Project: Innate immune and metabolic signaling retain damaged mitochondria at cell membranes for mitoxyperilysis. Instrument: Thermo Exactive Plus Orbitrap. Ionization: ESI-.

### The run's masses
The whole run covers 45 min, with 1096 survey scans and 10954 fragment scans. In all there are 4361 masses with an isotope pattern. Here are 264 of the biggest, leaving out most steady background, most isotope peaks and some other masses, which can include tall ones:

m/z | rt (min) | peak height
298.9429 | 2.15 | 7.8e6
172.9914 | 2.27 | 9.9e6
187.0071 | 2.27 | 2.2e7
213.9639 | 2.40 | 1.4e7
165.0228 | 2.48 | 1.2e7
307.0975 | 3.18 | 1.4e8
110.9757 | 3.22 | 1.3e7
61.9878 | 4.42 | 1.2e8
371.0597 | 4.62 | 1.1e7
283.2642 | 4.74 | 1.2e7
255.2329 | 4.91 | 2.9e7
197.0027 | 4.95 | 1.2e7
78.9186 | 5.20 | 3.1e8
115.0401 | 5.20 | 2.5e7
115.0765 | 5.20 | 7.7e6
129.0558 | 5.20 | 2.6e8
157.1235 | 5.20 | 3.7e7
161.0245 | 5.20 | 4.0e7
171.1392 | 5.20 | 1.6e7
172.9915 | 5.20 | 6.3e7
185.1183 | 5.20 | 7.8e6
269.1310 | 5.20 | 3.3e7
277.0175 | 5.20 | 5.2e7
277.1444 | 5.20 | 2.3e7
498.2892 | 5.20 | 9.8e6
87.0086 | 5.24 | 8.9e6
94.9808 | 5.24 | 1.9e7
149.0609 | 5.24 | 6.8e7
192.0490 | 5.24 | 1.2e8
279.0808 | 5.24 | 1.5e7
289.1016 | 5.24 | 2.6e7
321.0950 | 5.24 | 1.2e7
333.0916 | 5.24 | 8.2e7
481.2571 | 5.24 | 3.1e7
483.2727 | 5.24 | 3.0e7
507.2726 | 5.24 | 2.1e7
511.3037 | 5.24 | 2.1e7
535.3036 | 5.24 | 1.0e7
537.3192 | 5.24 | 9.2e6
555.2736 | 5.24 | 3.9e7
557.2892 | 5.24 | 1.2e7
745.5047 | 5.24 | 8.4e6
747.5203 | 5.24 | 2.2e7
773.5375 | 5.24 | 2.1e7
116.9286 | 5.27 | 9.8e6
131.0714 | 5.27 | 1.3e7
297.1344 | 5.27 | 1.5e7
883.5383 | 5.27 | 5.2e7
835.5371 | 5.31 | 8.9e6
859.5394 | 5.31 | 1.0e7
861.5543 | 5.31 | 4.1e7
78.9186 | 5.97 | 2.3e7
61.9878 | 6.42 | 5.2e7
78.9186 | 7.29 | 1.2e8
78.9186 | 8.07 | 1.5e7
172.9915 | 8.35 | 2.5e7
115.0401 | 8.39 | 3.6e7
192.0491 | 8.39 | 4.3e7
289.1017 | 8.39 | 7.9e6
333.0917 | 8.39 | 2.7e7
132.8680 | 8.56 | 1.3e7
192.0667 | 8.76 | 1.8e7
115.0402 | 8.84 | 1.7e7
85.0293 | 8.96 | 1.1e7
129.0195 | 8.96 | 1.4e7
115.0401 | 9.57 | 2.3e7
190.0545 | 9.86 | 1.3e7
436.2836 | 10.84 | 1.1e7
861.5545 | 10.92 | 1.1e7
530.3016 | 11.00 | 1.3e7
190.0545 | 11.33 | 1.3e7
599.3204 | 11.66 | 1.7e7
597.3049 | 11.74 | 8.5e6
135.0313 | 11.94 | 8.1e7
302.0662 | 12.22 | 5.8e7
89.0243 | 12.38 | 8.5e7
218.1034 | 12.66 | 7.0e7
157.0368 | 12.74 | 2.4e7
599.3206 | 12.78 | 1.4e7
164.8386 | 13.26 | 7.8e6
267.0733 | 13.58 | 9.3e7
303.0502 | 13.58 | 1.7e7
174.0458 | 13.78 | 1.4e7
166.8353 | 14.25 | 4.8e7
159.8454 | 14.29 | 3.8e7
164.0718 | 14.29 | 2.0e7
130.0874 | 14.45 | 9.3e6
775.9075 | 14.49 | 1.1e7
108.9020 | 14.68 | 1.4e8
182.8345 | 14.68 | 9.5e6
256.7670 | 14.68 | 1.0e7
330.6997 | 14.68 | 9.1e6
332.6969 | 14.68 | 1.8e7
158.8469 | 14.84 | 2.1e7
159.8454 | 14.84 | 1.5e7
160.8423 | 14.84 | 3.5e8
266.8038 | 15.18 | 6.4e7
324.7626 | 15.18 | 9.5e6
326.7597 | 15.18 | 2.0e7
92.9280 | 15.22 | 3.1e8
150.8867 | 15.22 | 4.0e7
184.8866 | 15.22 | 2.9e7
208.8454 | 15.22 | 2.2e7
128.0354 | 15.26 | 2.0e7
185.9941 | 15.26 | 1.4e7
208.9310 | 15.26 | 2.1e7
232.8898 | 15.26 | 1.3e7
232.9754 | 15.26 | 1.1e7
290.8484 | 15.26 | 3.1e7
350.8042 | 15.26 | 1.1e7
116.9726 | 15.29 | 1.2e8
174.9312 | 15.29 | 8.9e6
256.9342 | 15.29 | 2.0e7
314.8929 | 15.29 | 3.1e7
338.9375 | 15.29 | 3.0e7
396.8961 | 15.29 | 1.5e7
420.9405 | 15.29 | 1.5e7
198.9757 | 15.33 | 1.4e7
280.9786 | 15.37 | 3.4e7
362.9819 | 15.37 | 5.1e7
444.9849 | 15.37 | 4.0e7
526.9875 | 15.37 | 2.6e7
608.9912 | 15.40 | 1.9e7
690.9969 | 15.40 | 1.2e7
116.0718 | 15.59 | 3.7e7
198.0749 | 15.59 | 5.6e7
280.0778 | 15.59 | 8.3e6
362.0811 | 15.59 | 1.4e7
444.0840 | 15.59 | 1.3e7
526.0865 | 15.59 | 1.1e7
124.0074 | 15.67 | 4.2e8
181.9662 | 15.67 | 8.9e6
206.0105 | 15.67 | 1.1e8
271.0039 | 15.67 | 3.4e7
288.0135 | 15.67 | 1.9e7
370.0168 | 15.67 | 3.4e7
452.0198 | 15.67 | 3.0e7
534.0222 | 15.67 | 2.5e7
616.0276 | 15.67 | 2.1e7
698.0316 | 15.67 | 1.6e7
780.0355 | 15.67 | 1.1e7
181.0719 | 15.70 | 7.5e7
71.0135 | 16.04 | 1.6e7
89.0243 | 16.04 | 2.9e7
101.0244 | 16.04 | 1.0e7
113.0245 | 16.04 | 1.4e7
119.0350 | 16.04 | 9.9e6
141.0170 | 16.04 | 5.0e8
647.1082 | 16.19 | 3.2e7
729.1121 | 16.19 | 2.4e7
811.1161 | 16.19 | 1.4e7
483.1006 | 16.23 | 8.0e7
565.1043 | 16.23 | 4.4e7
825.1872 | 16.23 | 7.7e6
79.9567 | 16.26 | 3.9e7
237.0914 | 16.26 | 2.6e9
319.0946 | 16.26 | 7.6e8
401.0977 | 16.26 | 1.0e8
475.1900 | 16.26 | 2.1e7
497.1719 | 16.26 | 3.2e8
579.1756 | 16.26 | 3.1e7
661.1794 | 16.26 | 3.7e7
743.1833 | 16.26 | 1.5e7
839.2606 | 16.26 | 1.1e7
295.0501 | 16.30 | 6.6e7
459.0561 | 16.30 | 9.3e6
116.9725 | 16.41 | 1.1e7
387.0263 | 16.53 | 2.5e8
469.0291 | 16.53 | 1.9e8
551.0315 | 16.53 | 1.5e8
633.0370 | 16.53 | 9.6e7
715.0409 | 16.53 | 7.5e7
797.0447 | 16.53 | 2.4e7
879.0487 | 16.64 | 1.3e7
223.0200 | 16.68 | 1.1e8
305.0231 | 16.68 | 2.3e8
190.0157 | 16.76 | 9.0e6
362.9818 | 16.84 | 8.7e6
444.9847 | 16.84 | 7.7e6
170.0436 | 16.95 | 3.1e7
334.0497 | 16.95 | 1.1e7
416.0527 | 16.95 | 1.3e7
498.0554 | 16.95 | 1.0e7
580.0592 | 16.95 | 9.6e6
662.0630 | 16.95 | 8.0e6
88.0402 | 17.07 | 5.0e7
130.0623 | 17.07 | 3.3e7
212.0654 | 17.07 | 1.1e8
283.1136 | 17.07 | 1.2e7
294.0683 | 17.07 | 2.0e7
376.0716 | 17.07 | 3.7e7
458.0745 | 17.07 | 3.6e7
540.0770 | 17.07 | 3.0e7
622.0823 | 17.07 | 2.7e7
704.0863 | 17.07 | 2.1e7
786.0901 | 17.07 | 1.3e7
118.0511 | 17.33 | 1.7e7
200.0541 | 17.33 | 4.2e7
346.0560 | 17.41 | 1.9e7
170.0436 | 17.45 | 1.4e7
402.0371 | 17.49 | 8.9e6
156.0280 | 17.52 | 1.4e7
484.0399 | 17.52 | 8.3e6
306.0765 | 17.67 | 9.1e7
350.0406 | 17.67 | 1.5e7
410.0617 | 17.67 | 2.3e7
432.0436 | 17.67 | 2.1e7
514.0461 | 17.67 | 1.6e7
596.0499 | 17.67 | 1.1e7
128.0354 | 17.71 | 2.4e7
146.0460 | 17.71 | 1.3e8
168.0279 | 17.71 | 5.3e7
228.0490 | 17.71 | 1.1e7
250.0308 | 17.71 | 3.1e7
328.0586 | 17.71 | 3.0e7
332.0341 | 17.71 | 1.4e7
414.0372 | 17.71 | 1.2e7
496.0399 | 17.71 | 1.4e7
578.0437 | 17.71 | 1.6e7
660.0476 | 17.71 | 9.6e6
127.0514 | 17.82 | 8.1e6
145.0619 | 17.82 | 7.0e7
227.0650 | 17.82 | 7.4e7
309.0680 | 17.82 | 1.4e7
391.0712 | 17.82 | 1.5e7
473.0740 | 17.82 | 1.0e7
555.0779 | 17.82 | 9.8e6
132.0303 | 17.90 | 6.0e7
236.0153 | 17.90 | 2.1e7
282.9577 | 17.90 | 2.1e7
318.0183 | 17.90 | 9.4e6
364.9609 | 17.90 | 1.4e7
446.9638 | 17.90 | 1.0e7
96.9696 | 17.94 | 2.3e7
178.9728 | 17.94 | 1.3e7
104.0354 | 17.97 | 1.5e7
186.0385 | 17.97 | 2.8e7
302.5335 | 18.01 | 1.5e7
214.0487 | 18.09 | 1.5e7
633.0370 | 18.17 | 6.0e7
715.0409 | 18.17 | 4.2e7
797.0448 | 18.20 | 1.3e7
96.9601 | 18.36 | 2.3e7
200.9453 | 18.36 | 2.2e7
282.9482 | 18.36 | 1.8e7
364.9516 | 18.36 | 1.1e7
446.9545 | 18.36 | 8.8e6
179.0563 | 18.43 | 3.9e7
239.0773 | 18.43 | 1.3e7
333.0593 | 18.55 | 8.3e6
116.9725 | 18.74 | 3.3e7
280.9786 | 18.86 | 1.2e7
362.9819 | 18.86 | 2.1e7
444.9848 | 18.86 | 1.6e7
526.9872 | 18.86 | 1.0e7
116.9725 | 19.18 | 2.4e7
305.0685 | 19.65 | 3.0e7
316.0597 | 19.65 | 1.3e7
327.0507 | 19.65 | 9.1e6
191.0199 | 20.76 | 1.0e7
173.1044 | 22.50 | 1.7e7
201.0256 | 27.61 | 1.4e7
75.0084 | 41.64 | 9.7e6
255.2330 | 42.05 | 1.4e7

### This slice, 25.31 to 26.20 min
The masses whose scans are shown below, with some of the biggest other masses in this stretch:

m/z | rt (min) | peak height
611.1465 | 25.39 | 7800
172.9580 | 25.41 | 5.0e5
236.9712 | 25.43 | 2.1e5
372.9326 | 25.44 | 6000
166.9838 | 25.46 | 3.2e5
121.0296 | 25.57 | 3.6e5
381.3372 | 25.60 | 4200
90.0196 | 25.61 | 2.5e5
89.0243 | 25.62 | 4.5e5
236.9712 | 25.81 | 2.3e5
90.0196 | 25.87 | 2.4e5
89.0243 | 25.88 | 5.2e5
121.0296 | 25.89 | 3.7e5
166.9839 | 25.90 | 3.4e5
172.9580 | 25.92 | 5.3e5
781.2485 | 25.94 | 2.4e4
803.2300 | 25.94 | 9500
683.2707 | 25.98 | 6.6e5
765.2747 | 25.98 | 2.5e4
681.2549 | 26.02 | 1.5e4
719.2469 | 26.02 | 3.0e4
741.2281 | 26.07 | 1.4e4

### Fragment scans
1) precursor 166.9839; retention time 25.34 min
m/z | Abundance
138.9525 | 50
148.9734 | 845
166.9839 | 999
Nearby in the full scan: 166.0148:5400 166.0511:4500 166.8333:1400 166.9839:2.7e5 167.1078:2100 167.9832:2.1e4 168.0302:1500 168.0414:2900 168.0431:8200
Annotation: Likely iron adduct ion: FeC3H11O2S-.

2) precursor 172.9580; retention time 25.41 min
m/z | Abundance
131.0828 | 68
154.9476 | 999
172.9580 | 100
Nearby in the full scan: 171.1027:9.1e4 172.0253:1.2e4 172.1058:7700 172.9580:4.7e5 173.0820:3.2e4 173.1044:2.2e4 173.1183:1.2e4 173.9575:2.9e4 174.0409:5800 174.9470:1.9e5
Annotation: Reads as inorganic or metal-containing ion.

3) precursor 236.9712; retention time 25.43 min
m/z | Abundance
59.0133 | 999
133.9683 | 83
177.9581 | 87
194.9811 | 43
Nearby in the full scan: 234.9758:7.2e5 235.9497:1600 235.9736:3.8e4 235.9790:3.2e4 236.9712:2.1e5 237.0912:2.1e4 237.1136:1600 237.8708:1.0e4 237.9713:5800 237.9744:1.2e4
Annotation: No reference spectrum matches. Tentative formulas, best first: C6H5O8S-, score 0.63. If right, neutral C6H6O8S, [M-H]-. Small ions: 59.0133 C2H3O2-.

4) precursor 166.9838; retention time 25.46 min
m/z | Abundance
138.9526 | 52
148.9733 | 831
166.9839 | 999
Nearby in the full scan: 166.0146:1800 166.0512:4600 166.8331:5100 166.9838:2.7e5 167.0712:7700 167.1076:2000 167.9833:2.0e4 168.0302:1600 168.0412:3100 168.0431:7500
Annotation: Reads as inorganic or metal-containing ion. A better scan would help confirm this.

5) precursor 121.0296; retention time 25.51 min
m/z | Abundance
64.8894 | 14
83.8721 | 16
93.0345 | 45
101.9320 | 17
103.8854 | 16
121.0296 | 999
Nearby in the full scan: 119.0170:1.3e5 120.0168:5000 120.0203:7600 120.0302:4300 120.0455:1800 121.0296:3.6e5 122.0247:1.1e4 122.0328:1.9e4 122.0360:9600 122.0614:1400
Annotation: Likely formula C7H6O2 ([M-H]-, ion C7H5O2-).

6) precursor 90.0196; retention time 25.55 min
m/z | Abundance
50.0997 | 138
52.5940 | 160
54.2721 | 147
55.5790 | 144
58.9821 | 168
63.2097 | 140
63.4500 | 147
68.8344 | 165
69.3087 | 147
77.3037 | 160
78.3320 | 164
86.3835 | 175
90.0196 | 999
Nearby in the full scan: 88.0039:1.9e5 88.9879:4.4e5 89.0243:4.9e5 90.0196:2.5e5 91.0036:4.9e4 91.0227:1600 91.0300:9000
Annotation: Ion formula probably C2H4NO3-. A better scan would help confirm this. Much of the strong signal is not assigned to this ion.

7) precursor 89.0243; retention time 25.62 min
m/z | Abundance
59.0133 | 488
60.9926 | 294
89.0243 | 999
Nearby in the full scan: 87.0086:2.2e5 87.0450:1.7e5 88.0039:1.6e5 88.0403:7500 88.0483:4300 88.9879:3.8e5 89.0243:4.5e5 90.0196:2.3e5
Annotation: Likely formula C3H6O3 ([M-H]-, ion C3H5O3-).
Ranked candidates for C3H6O3 [M-H]-: 49% 3-hydroxypropionic acid, O=C(O)CCO | 14% Dihydroxyacetone, O=C(CO)CO | 3% oxetane-2,2-diol, OC1(O)CCO1 | 34% not listed
Peaks: 59.0133 C2H3O2- loss of CH2O | 60.9926 CHO3- loss of C2H4 | 89.0243 C3H5O3- (precursor)

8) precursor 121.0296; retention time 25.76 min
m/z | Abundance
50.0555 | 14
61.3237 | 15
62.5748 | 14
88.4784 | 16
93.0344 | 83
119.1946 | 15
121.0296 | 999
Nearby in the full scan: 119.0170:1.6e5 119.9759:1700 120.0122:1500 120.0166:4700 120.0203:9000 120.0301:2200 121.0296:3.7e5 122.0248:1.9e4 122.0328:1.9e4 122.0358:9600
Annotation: Likely formula C7H6O2 ([M-H]-, ion C7H5O2-). A better scan would help confirm this.
Peaks: 93.0344 C6H5O- loss of CO | 121.0296 C7H5O2- (precursor)

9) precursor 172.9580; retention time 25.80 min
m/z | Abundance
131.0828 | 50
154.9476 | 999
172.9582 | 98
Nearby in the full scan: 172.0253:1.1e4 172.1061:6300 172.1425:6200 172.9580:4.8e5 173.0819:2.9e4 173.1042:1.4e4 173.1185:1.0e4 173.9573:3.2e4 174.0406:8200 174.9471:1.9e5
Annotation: Reads as inorganic or metal-containing ion.

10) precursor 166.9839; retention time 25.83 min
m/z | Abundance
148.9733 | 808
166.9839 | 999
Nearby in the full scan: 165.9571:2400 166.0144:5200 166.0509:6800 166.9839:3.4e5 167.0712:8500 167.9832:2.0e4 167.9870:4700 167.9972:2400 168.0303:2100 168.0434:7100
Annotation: Likely iron adduct ion: FeC3H11O2S-. A better scan would help confirm this.

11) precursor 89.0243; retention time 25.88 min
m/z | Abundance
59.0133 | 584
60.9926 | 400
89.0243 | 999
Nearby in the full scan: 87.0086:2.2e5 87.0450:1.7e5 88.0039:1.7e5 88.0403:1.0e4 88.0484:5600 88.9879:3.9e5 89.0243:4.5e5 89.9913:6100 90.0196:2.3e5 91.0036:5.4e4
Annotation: Ion formula probably C3H5O3-.
Peaks: 59.0133 C2H3O2- loss of CH2O | 60.9926 CHO3- loss of C2H4 | 89.0243 C3H5O3- (precursor)

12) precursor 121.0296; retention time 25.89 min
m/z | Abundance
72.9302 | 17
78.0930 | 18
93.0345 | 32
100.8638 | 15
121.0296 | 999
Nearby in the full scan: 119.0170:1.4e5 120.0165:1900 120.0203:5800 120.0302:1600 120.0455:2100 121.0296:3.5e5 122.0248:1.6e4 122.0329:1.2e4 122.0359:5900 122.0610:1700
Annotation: Likely formula C7H6O2 ([M-H]-, ion C7H5O2-).

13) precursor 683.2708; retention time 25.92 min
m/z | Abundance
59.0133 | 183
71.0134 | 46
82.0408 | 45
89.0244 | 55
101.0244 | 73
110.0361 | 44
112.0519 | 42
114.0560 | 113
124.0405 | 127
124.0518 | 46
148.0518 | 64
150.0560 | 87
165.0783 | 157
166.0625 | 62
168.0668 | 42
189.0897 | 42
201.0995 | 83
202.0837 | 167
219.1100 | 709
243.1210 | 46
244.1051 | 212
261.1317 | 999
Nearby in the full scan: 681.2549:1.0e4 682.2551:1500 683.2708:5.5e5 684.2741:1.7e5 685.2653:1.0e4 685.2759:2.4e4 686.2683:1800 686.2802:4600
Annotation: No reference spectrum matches. No formula scored well. Small ions: 124.0405 C6H6NO2-, 114.0560 C5H8NO2-, 101.0244 C4H5O3-, 89.0244 C3H5O3-, 59.0133 C2H3O2-.

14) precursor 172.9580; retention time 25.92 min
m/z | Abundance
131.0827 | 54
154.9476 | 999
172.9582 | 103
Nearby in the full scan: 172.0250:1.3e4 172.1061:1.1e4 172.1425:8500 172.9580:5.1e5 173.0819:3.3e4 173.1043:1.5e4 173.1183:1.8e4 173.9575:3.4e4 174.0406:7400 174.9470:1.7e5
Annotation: Reads as inorganic or metal-containing ion.

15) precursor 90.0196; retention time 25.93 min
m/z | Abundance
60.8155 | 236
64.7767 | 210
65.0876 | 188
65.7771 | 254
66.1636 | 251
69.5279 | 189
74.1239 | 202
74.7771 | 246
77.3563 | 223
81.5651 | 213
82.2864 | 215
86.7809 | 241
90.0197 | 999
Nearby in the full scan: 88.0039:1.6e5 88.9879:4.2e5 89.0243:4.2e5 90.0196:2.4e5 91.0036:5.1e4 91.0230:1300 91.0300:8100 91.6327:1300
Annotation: Composition C2H4NO3-; not identified further. A better scan would help confirm this. Much of the strong signal is not assigned to this ion.

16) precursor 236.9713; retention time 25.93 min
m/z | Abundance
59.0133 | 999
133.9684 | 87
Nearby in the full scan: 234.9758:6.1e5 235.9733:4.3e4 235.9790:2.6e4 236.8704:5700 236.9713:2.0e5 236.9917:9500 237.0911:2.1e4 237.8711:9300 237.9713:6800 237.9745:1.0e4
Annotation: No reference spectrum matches. Tentative formulas, best first: C6H5O8S-, score 0.67. If right, neutral C6H6O8S, [M-H]-. Small ions: 59.0133 C2H3O2-.

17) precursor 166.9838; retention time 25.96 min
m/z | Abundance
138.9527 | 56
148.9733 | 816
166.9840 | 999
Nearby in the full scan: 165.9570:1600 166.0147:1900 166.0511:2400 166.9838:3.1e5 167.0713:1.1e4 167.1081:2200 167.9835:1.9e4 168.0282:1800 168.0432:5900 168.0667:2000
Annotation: Likely iron adduct ion: FeC3H11O2S-.

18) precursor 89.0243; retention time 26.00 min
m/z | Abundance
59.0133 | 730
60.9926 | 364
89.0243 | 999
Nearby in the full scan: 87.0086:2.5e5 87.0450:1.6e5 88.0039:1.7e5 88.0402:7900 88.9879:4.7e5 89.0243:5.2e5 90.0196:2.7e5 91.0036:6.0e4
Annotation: Ion formula probably C3H5O3-.
Ranked candidates for C3H6O3 [M-H]-: 4% Methoxyacetic acid, COCC(=O)O | 4% oxetane-2,2-diol, OC1(O)CCO1 | 3% 2-methyloxirane-2,3-diol, CC1(O)OC1O | 89% not listed
Peaks: 59.0133 C2H3O2- loss of CH2O | 60.9926 CHO3- loss of C2H4 | 89.0243 C3H5O3- (precursor)

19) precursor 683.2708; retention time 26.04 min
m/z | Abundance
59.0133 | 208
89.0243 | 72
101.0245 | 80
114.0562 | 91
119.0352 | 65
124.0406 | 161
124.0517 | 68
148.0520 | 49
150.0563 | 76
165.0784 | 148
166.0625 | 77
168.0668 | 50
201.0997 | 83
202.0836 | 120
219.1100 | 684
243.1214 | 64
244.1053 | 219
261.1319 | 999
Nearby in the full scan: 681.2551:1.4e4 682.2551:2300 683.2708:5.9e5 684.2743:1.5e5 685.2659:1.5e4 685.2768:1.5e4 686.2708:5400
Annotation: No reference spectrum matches. No formula scored well. Small ions: 168.0668 C8H10NO3-, 124.0517 C5H6N3O-, 124.0406 C6H6NO2-, 119.0352 C4H7O4-, 114.0562 C5H8NO2-, 101.0245 C4H5O3-, 89.0243 C3H5O3-, 59.0133 C2H3O2-.

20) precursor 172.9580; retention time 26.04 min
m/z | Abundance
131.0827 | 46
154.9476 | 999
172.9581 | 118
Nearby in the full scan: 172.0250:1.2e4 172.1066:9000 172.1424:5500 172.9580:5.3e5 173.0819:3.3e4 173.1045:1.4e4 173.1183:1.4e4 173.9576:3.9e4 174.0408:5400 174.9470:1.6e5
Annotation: Reads as inorganic or metal-containing ion.

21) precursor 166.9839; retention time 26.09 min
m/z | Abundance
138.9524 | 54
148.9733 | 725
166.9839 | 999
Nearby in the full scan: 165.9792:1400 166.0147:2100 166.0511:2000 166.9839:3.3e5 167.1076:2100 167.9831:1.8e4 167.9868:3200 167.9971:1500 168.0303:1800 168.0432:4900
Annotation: Likely iron adduct ion: FeC3H11O2S-. A better scan would help confirm this.

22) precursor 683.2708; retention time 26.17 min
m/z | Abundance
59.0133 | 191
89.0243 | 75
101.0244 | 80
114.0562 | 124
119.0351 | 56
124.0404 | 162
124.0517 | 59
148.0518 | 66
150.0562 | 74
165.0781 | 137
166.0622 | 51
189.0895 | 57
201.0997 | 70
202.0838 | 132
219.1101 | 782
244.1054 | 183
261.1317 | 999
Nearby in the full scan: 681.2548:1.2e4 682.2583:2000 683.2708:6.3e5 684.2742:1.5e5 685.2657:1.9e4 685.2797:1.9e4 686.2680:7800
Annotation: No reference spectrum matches. No formula scored well. Small ions: 124.0517 C5H6N3O-, 124.0404 C6H6NO2-, 119.0351 C4H7O4-, 114.0562 C5H8NO2-, 101.0244 C4H5O3-, 89.0243 C3H5O3-.

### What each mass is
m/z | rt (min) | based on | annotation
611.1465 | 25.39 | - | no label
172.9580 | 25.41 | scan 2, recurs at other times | probably an inorganic or metal-containing ion (perhaps background, or a peak's tail)
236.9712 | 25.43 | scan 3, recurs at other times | no label (perhaps background, or a peak's tail)
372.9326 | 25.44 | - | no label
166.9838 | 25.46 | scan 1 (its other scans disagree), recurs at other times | probably an iron adduct ion (perhaps background, or a peak's tail)
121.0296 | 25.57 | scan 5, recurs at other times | probably C7H6O2 [M-H]- (perhaps background, or a peak's tail)
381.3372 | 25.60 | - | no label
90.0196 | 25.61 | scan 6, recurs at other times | tentatively C2H4NO3- (the spectrum may be mixed) (perhaps background, or a peak's tail)
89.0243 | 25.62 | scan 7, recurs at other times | probably C3H6O3 [M-H]- (perhaps background, or a peak's tail)
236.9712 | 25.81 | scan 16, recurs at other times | no label (perhaps background, or a peak's tail)
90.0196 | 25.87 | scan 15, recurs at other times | probably C2H4NO3- (the spectrum may be mixed) (perhaps background, or a peak's tail)
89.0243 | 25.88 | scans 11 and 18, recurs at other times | tentatively C3H5O3- (perhaps background, or a peak's tail)
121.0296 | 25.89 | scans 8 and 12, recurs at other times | probably C7H6O2 [M-H]- (perhaps background, or a peak's tail)
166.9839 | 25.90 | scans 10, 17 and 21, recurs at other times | probably an iron adduct ion (perhaps background, or a peak's tail)
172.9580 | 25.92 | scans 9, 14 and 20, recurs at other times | probably an inorganic or metal-containing ion (perhaps background, or a peak's tail)
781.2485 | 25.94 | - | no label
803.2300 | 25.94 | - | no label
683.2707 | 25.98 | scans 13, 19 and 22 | no label
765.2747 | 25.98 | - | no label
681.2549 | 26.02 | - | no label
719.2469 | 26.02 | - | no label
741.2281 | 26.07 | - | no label